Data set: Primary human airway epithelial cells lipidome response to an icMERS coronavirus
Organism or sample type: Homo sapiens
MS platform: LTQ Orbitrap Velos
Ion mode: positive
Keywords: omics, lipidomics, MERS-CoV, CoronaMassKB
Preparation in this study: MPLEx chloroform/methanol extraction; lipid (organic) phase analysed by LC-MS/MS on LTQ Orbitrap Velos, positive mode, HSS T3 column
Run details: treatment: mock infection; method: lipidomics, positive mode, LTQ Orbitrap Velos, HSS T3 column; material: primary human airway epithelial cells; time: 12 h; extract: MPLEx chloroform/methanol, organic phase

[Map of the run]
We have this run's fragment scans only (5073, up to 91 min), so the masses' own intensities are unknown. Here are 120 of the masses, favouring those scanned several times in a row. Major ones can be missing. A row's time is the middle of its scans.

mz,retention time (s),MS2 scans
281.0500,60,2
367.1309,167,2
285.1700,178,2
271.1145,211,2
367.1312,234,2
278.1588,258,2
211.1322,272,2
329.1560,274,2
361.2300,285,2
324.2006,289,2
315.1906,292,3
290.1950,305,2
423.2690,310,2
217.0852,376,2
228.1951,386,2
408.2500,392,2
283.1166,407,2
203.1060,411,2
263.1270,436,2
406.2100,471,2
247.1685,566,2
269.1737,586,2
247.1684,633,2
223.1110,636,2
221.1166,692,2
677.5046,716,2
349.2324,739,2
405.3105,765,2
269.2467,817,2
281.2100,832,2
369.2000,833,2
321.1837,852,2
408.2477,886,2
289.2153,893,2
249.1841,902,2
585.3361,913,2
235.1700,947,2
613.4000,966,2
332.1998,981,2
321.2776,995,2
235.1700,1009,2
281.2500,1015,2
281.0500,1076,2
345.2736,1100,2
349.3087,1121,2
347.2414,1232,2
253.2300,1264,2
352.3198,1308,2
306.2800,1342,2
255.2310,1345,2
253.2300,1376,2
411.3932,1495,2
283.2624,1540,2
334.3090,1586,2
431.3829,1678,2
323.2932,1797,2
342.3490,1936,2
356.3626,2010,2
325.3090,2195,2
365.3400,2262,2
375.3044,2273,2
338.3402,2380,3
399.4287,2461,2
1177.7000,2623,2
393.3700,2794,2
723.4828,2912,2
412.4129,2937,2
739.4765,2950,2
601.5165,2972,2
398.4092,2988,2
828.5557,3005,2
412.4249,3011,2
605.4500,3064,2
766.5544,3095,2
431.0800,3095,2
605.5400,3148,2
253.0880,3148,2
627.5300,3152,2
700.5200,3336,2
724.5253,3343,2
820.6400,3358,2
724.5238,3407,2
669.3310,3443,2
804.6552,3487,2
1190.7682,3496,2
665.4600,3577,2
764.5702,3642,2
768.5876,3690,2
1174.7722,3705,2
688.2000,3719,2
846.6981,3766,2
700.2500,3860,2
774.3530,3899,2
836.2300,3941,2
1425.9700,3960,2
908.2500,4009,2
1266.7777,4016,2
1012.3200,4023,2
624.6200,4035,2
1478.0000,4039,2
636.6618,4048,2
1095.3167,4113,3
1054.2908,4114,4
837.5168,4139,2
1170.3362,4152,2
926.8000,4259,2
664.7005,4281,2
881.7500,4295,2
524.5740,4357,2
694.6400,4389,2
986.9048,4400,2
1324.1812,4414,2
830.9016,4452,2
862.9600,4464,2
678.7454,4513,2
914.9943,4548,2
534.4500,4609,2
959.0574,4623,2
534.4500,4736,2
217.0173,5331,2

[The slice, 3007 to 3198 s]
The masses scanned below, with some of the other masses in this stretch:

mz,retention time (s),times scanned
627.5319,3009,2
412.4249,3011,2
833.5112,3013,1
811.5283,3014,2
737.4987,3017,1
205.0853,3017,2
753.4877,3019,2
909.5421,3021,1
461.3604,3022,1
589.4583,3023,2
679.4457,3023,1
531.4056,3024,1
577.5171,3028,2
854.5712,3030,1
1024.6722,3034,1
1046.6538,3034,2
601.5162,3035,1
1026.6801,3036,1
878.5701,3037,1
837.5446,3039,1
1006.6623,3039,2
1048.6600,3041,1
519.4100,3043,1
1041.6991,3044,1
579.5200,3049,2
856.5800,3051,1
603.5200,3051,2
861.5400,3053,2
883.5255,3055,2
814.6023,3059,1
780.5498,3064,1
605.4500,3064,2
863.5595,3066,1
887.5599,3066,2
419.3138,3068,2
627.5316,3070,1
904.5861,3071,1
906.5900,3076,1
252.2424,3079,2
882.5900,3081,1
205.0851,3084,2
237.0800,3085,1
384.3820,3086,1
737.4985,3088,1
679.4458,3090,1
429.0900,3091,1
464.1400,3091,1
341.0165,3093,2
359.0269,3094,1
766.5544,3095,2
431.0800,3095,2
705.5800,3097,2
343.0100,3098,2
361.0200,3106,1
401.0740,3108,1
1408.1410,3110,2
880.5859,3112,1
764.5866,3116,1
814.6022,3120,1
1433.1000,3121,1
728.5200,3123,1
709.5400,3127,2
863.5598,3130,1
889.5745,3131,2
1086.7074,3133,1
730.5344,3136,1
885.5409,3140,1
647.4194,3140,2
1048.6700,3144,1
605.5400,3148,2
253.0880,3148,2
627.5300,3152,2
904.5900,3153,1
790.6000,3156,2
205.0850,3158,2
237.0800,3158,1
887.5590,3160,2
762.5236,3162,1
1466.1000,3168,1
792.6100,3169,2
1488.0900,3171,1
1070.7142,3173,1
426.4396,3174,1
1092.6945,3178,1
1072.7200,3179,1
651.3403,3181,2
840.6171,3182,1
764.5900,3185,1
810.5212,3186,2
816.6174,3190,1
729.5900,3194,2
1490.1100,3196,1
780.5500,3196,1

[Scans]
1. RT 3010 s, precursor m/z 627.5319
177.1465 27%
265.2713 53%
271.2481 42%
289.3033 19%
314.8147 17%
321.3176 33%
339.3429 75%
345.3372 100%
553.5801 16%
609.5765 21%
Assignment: Tentative composition C41H71O4+.

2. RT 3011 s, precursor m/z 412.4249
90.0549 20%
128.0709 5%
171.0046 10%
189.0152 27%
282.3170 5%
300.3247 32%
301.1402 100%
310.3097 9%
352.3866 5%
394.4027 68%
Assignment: Small ions: 128.0709 C6H10NO2+, 90.0549 C3H8NO2+.

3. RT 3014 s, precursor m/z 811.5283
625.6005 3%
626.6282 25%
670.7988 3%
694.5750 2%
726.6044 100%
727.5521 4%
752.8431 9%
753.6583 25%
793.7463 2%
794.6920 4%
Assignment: Tentative composition C46H76NaO10+. Much of the strong signal is not assigned to this ion.

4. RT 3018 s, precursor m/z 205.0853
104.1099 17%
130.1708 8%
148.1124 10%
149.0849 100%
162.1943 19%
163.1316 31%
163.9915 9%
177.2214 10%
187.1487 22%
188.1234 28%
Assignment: Not annotated.

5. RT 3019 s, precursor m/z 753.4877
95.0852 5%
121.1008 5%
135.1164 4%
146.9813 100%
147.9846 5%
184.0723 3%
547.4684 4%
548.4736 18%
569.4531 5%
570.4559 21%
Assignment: Small ions: 121.1008 C9H13+, 95.0852 C7H11+.

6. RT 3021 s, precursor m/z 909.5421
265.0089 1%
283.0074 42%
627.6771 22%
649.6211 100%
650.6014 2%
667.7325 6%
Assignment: Tentative composition C47H83NaO13P+.
Assigned peaks:
283.0074: C11H7O9+

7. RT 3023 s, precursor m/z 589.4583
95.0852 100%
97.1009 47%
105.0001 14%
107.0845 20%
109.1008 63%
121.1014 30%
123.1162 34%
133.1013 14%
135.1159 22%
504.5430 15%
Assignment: Formula candidates: C40H61O3+ 0.62. If C40H61O3+: peaks explained: 135.1159 C10H15+, 133.1013 C10H13+, 123.1162 C9H15+, 121.1014 C9H13+, 109.1008 C8H13+, 107.0845 C8H11+, 97.1009 C7H13+, 95.0852 C7H11+.

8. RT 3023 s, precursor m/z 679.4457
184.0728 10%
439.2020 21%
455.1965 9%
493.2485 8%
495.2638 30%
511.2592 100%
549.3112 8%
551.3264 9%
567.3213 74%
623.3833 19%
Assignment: Tentative composition C42H64O5P+.
Candidates for C42H63O5P [M+H]+, with the chance of each:
CC(C)(C)c1ccc(OP(=O)(Oc2ccc(C(C)(C)C)cc2C(C)(C)C)Oc2ccc(C(C)(C)CO)cc2C(C)(C)C)c(C(C)(C)C)c1 (in silico): 0.14
none of these: 0.86
Assigned peaks:
439.2020: C26H32O4P+
455.1965: C26H32O5P+
493.2485: C30H38O4P+
495.2638: C30H40O4P+
511.2592: C30H40O5P+
549.3112: C34H46O4P+
551.3264: C34H48O4P+
567.3213: C34H48O5P+
623.3833: C38H56O5P+ (loss of C4H8)

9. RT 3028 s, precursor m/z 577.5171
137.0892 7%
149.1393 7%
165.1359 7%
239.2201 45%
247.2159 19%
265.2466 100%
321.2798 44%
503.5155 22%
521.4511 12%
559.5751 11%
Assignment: The ion is C37H69O4+. A better scan would help confirm this.

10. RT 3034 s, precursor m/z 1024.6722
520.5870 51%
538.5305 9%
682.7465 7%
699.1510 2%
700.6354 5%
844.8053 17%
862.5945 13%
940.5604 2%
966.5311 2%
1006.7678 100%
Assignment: Tentative composition C52H98NO18+. This ion alone may not settle the call. Much of the strong signal is not assigned to this ion.

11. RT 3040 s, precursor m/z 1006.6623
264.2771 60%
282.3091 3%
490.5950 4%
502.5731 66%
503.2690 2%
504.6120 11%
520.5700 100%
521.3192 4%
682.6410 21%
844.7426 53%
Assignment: The ion is C52H96NO17+. A better scan would help confirm this. Much of the strong signal is not assigned to this ion.

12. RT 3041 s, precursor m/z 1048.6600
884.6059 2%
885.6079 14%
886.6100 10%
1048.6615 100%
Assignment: Tentative composition C52H97NNaO18+. What was isolated is the M+2 isotope of that ion.

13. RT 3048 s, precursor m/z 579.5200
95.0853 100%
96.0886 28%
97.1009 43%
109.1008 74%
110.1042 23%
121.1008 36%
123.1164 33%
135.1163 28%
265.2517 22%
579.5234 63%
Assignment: Small ions: 135.1163 C10H15+, 123.1164 C9H15+, 121.1008 C9H13+, 109.1008 C8H13+, 97.1009 C7H13+, 95.0853 C7H11+.

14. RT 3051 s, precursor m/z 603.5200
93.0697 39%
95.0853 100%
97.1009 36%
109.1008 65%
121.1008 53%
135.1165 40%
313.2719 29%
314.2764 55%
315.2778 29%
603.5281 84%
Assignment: Small ions: 135.1165 C10H15+, 121.1008 C9H13+, 109.1008 C8H13+, 97.1009 C7H13+, 95.0853 C7H11+, 93.0697 C7H9+.

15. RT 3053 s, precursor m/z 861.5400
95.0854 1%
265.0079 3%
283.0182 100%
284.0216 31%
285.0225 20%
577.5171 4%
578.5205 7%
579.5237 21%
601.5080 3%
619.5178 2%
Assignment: A weak lead: PI 34:0, C43H83O13P, [M+Na]+.
Assigned peaks:
283.0182: C6H13NaO9P+

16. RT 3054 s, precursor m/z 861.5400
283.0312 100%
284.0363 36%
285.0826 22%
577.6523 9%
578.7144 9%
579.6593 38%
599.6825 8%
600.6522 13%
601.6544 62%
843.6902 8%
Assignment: The ion is C45H82O13P+. This ion alone may not settle the call.

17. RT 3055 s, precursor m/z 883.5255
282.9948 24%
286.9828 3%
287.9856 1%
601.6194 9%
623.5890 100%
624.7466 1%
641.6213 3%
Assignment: Comes out with scan 15, and together they fit one molecule, C43H83O13P, as [M+Na]+ there and [M+2Na-H]+ here. From this scan alone: The ion is C45H81NaO13P+. A better scan would help confirm this.

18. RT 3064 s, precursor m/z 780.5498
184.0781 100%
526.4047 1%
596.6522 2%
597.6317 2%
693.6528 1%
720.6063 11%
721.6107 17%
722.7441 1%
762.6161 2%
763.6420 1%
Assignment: The ion is C44H79NO8P+. Much of the strong signal is not assigned to this ion.

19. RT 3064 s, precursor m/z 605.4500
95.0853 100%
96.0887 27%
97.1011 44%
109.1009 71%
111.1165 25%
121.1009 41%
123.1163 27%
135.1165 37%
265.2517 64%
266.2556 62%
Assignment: Tentative composition C32H65N2O6S+. This ion alone may not settle the call.
Assigned peaks:
95.0853: C7H11+
97.1011: C7H13+
109.1009: C8H13+
111.1165: C8H15+
121.1009: C9H13+
123.1163: C9H15+
135.1165: C10H15+
265.2517: C18H33O+

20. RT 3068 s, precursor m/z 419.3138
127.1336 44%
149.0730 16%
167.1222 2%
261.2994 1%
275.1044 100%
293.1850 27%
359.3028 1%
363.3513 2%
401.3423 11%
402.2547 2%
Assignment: The ion is C26H43O4+. A better scan would help confirm this. Much of the strong signal is not assigned to this ion.

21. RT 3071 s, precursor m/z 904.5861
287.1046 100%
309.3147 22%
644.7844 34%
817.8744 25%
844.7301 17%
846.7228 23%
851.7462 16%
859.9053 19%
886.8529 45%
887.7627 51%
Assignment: A weak lead: PI 38:4, C47H83O13P, [M+NH4]+.

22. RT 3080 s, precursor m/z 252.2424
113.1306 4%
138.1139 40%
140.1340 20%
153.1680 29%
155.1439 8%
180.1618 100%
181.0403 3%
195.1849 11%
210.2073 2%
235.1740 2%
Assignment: Ion C15H30N3+, likely [M+H]+ of C15H29N3; structure open. A better scan would help confirm this.
Assigned peaks:
195.1849: C12H23N2+ (loss of C3H7N)

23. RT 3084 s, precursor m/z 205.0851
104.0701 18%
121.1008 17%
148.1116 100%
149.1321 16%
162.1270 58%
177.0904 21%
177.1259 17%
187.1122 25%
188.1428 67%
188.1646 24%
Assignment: Tentative composition C12H13O3+. This spectrum alone may not be enough to confirm it.

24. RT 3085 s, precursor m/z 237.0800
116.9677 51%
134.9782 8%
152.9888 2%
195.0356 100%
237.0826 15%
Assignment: Likely inorganic or metal-containing ion.

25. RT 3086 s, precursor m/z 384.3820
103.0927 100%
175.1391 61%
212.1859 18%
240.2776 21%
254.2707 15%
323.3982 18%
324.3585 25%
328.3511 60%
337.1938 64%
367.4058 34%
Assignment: The ion is C24H50NO2+.

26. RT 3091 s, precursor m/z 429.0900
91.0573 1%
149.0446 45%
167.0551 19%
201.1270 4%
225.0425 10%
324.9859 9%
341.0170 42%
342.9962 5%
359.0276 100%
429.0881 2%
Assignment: Likely siloxane background ion.

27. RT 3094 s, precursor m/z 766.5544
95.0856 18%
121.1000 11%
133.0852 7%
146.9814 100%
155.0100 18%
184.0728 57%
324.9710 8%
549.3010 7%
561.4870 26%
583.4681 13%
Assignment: Tentative composition C40H81NO10P+. Likely class: Glycerophospholipids.
Assigned peaks:
95.0856: C7H11+
121.1000: C9H13+
155.0100: C3H8O5P+
184.0728: C5H15NO4P+

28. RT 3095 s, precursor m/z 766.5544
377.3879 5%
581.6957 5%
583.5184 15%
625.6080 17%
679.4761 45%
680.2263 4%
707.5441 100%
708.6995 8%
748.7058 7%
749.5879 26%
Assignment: Tentative composition C40H81NO10P+. Likely class: Glycerophospholipids.
Assigned peaks:
583.5184: C36H72O3P+

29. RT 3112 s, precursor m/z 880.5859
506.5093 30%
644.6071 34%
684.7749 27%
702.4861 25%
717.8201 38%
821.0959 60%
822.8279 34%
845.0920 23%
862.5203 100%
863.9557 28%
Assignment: Tentative composition C45H87NO13P+. Much of the strong signal is not assigned to this ion.

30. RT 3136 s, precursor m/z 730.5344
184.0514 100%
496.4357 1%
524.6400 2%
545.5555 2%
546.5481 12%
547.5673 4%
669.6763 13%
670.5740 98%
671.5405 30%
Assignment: Ion C40H77NO8P+, likely [M+H]+ of C40H76NO8P; structure open.

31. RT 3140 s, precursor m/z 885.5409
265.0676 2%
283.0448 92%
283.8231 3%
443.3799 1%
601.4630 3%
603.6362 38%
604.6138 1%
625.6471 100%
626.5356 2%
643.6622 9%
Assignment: Tentative composition C45H83NaO13P+. A better scan would help confirm this. Much of the strong signal is not assigned to this ion.

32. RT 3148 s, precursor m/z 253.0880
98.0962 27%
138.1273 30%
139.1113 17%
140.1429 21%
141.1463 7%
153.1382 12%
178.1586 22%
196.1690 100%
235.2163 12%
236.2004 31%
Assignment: Small ions: 139.1113 C9H15O+.

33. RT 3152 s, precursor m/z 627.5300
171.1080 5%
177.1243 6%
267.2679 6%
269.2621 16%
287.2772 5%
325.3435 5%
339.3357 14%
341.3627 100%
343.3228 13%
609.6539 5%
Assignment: The ion is C41H71O4+. A better scan would help confirm this. Much of the strong signal is not assigned to this ion.

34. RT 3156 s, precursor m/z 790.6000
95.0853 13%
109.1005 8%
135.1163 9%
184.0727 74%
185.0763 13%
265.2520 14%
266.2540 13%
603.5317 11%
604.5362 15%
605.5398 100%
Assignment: Small ions: 135.1163 C10H15+, 109.1005 C8H13+, 95.0853 C7H11+.

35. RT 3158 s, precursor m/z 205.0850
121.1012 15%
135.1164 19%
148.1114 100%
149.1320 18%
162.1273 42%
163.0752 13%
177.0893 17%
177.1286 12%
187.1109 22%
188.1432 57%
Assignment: Tentative composition C12H13O3+. This spectrum alone may not be enough to confirm it.

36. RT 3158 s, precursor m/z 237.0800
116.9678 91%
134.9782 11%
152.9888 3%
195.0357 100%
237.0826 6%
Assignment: Likely inorganic or metal-containing ion.

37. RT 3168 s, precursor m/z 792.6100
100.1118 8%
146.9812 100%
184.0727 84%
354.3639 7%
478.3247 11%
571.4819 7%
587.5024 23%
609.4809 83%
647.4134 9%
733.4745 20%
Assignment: Small ions: 100.1118 C6H14N+.

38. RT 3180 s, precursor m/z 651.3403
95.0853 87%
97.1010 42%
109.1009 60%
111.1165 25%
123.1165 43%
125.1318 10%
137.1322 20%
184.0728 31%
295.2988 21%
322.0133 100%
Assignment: Small ions: 137.1322 C10H17+, 125.1318 C9H17+, 123.1165 C9H15+, 111.1165 C8H15+, 109.1009 C8H13+, 97.1010 C7H13+, 95.0853 C7H11+.

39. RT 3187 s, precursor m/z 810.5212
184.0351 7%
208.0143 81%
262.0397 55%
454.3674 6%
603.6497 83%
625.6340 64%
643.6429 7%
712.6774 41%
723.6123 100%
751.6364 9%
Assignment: The ion is C42H78NNaO10P+. A better scan would help confirm this. Much of the strong signal is not assigned to this ion.

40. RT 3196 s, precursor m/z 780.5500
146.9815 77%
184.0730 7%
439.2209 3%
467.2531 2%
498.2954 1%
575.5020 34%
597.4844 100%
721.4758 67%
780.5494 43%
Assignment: Ion C42H80NNaO8P+, likely [M+Na]+ of C42H80NO8P; structure open.
Assigned peaks:
146.9815: C2H5NaO4P+
721.4758: C39H71NaO8P+ (loss of C3H9N)
780.5494: C42H80NNaO8P+ precursor

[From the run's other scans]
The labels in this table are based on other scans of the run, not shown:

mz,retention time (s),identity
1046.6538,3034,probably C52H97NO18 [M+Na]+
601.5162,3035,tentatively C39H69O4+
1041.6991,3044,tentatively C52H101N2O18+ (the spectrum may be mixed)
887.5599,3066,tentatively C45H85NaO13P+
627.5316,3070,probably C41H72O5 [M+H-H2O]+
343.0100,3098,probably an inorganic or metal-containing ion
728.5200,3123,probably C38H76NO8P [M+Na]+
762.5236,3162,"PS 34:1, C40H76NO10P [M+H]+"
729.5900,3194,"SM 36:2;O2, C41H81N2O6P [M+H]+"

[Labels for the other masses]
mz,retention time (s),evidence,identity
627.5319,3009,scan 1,tentatively C41H71O4+
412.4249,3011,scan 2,not assigned
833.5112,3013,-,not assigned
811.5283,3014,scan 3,tentatively C46H76NaO10+ (the spectrum may be mixed)
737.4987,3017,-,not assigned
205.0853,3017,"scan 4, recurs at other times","not assigned (perhaps background, or a peak's tail)"
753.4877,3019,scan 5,not assigned
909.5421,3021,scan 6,tentatively C47H83NaO13P+
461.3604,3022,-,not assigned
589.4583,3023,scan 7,not assigned
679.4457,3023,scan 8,tentatively C42H64O5P+
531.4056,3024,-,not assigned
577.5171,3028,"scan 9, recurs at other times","probably C37H69O4+ (perhaps background, or a peak's tail)"
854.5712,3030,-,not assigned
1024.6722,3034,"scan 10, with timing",probably [M+H]+ of the molecule that gives 1046.6538 (C52H97NO18)
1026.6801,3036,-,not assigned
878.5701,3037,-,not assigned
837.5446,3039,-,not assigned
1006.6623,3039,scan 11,probably C52H96NO17+ (the spectrum may be mixed)
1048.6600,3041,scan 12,perhaps an isotope peak of C52H97NNaO18+
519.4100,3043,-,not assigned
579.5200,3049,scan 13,not assigned
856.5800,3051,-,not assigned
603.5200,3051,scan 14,not assigned
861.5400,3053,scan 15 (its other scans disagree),"tentatively PI 34:0, C43H83O13P [M+Na]+"
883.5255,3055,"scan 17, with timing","probably C45H81NaO13P+, though it may just be [M+2Na-H]+ of the molecule that gives 861.5400 (tentatively PI 34:0)"
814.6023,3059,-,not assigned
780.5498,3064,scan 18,probably C44H79NO8P+ (the spectrum may be mixed)
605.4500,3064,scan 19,tentatively C32H65N2O6S+
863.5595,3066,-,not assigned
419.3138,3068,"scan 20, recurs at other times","probably C26H43O4+ (the spectrum may be mixed) (perhaps background, or a peak's tail)"
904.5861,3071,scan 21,"tentatively PI 38:4, C47H83O13P [M+NH4]+"
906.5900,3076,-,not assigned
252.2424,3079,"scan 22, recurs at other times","probably C15H29N3 [M+H]+ (perhaps background, or a peak's tail)"
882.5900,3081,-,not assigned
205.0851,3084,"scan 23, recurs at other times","tentatively C12H13O3+ (perhaps background, or a peak's tail)"
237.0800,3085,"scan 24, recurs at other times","probably an inorganic or metal-containing ion (perhaps background, or a peak's tail)"
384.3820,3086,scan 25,probably C24H50NO2+
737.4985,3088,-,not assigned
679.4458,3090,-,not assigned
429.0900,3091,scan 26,probably a siloxane background ion
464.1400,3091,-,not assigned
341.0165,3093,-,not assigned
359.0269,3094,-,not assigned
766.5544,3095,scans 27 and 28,tentatively C40H81NO10P+
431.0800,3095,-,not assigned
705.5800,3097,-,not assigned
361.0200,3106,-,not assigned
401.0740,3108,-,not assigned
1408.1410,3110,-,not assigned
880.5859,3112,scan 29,tentatively C45H87NO13P+ (the spectrum may be mixed)
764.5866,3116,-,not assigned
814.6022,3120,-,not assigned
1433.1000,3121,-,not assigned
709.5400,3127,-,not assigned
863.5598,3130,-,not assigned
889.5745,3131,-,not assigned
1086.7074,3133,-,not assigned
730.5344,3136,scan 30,probably C40H76NO8P [M+H]+
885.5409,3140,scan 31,tentatively C45H83NaO13P+ (the spectrum may be mixed)
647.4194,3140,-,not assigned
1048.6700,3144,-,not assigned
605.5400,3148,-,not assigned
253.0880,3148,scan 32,not assigned
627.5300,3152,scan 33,probably C41H71O4+ (the spectrum may be mixed)
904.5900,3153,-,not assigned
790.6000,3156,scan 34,not assigned
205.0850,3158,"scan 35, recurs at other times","tentatively C12H13O3+ (perhaps background, or a peak's tail)"
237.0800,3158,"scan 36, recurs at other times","probably an inorganic or metal-containing ion (perhaps background, or a peak's tail)"
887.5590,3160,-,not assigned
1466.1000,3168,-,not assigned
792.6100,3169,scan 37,not assigned
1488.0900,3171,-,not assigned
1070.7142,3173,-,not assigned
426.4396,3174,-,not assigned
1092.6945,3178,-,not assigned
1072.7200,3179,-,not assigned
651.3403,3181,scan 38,not assigned
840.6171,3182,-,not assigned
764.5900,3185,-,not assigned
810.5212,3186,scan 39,probably C42H78NNaO10P+ (the spectrum may be mixed)
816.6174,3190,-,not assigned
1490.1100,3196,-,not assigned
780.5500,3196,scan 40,probably C42H80NO8P [M+Na]+

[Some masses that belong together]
- At 3034 s, 2 masses probably come from one molecule, C52H97NO18: 1046.6538 [M+Na]+ and 1024.6722 [M+H]+.